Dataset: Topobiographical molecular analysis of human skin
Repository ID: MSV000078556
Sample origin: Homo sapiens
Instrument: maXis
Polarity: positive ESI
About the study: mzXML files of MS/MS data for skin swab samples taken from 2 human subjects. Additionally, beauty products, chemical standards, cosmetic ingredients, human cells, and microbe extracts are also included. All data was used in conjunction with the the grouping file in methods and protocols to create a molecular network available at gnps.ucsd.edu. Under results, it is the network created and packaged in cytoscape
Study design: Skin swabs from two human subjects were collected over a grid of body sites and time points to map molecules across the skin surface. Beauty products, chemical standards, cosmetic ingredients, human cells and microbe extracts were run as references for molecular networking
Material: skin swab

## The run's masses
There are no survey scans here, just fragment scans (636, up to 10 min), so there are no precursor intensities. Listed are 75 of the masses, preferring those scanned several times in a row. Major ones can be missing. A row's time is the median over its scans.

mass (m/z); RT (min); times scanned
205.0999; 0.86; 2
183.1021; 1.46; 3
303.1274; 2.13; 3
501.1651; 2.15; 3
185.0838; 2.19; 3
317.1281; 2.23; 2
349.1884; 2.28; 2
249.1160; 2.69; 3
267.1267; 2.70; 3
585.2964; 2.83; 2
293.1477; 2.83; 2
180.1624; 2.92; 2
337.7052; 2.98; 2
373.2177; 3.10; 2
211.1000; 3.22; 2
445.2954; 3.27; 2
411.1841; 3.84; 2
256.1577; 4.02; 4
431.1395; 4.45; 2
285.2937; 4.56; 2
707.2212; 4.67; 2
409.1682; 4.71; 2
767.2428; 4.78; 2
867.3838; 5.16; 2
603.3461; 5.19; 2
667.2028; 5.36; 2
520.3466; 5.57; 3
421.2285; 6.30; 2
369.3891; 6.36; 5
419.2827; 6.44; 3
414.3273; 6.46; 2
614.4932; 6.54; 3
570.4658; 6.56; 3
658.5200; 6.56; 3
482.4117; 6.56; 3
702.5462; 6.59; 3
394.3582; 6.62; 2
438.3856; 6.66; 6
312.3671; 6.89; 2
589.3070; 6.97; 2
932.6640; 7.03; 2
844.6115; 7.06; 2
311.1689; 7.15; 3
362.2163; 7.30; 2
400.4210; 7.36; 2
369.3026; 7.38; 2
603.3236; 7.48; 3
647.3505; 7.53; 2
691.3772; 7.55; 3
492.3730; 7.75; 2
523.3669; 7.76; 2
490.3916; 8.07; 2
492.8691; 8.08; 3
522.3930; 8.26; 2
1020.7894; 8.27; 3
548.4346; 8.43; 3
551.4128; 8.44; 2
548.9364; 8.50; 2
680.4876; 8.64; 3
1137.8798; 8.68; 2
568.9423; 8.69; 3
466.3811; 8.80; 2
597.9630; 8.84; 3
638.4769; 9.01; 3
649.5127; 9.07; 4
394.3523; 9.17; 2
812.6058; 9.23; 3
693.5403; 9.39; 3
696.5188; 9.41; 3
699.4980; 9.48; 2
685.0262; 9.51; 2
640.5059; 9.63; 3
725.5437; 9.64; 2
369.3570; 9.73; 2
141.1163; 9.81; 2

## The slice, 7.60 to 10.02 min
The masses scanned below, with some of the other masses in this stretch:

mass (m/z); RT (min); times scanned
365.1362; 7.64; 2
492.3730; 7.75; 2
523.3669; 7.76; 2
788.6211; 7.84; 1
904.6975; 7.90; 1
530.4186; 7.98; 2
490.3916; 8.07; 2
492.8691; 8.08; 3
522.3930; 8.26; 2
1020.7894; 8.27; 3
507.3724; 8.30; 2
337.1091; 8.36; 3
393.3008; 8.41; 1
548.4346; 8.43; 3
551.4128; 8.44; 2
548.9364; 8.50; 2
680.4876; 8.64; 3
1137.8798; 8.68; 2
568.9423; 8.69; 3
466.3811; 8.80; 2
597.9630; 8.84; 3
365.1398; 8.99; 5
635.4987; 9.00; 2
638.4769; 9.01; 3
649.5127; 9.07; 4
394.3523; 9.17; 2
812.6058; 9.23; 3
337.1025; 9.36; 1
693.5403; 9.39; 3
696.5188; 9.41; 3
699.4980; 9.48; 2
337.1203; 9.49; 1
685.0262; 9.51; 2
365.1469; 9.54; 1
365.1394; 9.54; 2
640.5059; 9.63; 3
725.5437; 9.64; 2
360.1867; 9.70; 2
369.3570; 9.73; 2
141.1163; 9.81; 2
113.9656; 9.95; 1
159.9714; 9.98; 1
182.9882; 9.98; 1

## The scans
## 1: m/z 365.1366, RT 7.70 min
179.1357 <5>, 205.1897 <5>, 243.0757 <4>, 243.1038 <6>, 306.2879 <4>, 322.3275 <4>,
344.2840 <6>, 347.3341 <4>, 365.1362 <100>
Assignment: Ion formula probably C20H22NaO5+. This ion alone may not settle the call.

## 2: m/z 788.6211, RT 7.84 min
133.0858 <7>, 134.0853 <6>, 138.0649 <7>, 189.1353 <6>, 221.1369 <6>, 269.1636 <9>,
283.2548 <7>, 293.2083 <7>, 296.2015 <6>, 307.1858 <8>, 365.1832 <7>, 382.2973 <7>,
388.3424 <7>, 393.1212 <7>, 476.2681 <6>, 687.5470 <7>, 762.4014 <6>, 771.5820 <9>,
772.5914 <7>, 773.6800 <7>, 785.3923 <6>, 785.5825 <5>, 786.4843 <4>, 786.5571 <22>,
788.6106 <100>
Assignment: Ion formula probably C44H87NO8P+. This scan alone may not settle the call.
Annotated peaks: 293.2083 = C18H29O3+; 296.2015 = C20H26NO+; 307.1858 = C18H27O4+; 365.1832 = C20H30O4P+; 388.3424 = C22H46NO4+; 771.5820 = C44H84O8P+ (NH3 lost); 788.6106 = C44H87NO8P+ precursor

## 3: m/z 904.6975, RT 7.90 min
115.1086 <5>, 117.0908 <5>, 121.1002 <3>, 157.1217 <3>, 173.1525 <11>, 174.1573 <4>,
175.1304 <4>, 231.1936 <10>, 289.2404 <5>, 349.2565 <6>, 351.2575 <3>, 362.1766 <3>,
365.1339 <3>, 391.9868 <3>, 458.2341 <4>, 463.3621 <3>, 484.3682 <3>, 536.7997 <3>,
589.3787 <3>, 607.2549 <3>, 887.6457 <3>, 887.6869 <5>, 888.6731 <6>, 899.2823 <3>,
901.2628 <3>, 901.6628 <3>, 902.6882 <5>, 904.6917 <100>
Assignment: Ion formula probably C46H98NO15+. This ion alone may not settle the call.
Annotated peaks: 117.0908 = C6H13O2+; 121.1002 = C9H13+; 157.1217 = C9H17O2+; 173.1525 = C10H21O2+; 175.1304 = C9H19O3+; 231.1936 = C13H27O3+; 349.2565 = C18H37O6+; 463.3621 = C25H51O7+; 589.3787 = C27H57O13+

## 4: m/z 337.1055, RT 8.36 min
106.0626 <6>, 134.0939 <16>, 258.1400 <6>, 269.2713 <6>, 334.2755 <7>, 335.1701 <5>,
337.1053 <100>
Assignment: Composition C18H18NaO5+; not identified further. This ion alone may not settle the call.

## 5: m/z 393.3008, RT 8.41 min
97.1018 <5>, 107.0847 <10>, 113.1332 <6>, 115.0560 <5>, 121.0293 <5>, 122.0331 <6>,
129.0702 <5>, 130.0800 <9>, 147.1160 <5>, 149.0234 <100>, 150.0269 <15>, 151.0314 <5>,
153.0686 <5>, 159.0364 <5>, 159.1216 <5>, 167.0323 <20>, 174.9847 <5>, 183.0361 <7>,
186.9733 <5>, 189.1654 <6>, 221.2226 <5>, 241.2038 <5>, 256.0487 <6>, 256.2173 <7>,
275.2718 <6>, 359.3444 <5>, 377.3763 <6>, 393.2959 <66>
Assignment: Ion formula probably C22H42NaO4+. This ion alone may not settle the call.

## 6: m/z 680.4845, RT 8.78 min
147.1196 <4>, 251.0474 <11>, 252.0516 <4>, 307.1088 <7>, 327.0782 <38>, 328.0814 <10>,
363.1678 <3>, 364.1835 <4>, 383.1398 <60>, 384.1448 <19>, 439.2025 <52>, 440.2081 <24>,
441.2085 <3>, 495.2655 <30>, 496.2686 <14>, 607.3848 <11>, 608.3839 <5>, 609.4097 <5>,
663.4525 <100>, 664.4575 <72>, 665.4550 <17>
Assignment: Likely Tris(2,4-di-tert-butylphenyl)phosphate, CC(C)(C)c1ccc(OP(=O)(Oc2ccc(C(C)(C)C)cc2C(C)(C)C)Oc2ccc(C(C)(C)C)cc2C(C)(C)C)c(C(C)(C)C)c1 (C42H63O4P, [M+NH4]+).
Chance of each structure for C42H63O4P [M+NH4]+: 0.83 Tris(2,4-di-tert-butylphenyl)phosphate, CC(C)(C)c1ccc(OP(=O)(Oc2ccc(C(C)(C)C)cc2C(C)(C)C)Oc2ccc(C(C)(C)C)cc2C(C)(C)C)c(C(C)(C)C)c1; 0.17 other
Annotated peaks: 383.1398 = C22H24O4P+; 439.2025 = C26H32O4P+; 495.2655 = C30H40O4P+; 607.3848 = C38H56O4P+ (C4H11N lost); 608.3839 = C37H55NO4P+ (C5H12 lost); 609.4097 = C38H58O4P+ (C4H9N lost); 663.4525 = C42H64O4P+ (NH3 lost)

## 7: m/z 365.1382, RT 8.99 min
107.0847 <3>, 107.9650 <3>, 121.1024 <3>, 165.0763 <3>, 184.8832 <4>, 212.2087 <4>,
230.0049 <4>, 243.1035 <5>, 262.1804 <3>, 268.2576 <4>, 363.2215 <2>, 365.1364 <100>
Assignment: Ion formula probably C20H22NaO5+. This scan alone may not settle the call.

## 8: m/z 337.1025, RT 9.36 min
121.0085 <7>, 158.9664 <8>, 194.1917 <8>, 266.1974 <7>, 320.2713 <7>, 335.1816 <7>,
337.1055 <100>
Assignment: Composition C18H18NaO5+; not identified further. This ion alone may not settle the call.

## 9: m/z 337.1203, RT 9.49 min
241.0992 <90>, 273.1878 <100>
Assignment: Ion formula probably C16H23ClNaO4+. This ion alone may not settle the call.

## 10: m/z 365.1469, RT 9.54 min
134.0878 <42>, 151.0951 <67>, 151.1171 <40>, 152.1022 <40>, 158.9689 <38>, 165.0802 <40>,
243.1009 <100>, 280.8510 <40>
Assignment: Ion formula probably C19H22N2NaO4+. This ion alone may not settle the call.
Annotated peaks: 151.0951 = C6H15O4+; 152.1022 = C7H15NNaO+; 243.1009 = C15H15O3+

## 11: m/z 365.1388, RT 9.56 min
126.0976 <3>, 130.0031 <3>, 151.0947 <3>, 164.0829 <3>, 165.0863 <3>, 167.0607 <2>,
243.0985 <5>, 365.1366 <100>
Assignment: Ion formula probably C20H22NaO5+. This scan alone may not settle the call.
Annotated peaks: 151.0947 = C6H15O4+; 165.0863 = C8H14NaO2+; 365.1366 = C20H22NaO5+ precursor

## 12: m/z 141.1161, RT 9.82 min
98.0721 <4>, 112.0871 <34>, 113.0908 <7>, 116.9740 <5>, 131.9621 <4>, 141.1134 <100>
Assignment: [M+H]+ of C6H12N4; best candidate, uncertain: Methenamine, C1N2CN3CN1CN(C2)C3.
Chance of each structure for C6H12N4 [M+H]+: 0.60 Methenamine, C1N2CN3CN1CN(C2)C3; 0.07 1,3,5-triazatricyclo[3.3.1.03,7]nonan-7-amine, NC12CN3CN(CN1C3)C2; 0.04 1,3,5,7-tetrazatricyclo[5.1.1.13,5]decane, C1N2CN1CN1CN(C1)C2; 0.29 other
Annotated peaks: 98.0721 = C4H8N3+ (C2H5N lost); 112.0871 = C5H10N3+ (CH3N lost); 141.1134 = C6H13N4+ precursor

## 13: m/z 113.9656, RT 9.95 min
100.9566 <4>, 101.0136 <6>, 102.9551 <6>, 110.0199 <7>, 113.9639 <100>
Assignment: Reads as inorganic or metal-containing ion. This scan alone may not settle the call.

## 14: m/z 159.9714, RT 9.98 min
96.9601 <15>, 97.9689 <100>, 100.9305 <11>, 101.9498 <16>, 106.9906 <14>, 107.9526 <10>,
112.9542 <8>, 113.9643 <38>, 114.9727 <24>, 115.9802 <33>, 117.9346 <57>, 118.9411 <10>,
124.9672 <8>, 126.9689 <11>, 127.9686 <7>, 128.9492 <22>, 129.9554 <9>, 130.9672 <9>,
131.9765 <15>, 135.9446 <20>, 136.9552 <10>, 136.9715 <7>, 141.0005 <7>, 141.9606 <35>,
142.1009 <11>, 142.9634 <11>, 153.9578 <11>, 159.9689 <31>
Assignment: Reads as inorganic or metal-containing ion.

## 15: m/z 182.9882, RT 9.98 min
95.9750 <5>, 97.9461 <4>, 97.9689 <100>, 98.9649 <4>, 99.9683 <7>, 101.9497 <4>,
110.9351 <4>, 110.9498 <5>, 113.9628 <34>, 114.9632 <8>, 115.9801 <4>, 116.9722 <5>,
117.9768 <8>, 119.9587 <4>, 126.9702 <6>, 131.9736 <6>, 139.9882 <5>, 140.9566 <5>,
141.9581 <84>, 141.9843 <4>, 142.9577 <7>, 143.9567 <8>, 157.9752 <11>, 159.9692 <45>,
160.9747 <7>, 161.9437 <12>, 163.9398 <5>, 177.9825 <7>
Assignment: Reads as inorganic or metal-containing ion.

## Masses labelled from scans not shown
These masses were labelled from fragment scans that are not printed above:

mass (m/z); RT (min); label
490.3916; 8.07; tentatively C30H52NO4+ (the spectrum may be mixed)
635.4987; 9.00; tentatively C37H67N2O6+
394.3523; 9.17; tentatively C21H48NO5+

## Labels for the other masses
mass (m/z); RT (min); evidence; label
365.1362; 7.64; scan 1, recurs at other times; tentatively C20H22NaO5+ (perhaps background, or a peak's tail)
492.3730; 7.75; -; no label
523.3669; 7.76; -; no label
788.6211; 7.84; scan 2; tentatively C44H87NO8P+
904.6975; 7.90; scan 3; tentatively C46H98NO15+
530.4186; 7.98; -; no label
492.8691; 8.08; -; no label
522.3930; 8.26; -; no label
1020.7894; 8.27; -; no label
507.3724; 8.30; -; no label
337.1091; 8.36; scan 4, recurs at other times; probably C18H18NaO5+ (perhaps background, or a peak's tail)
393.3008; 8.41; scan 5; tentatively C22H42NaO4+
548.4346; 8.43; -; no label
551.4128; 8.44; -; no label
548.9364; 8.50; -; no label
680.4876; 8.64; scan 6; likely Tris(2,4-di-tert-butylphenyl)phosphate, C42H63O4P [M+NH4]+, usually a lab contaminant
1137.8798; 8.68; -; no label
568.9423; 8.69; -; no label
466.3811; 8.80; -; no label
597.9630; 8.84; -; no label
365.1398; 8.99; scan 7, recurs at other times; tentatively C20H22NaO5+ (perhaps background, or a peak's tail)
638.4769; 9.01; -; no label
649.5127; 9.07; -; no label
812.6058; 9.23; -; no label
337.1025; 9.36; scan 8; probably C18H18NaO5+
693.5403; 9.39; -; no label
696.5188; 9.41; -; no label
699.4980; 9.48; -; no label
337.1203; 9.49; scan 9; tentatively C16H23ClNaO4+
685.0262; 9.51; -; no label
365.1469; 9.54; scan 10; tentatively C19H22N2NaO4+
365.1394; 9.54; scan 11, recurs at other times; tentatively C20H22NaO5+ (perhaps background, or a peak's tail)
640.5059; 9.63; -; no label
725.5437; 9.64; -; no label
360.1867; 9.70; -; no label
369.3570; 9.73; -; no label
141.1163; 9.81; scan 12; tentatively Methenamine, C6H12N4 [M+H]+, usually a lab contaminant
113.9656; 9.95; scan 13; probably an inorganic or metal-containing ion
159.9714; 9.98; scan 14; probably an inorganic or metal-containing ion
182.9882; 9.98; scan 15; probably an inorganic or metal-containing ion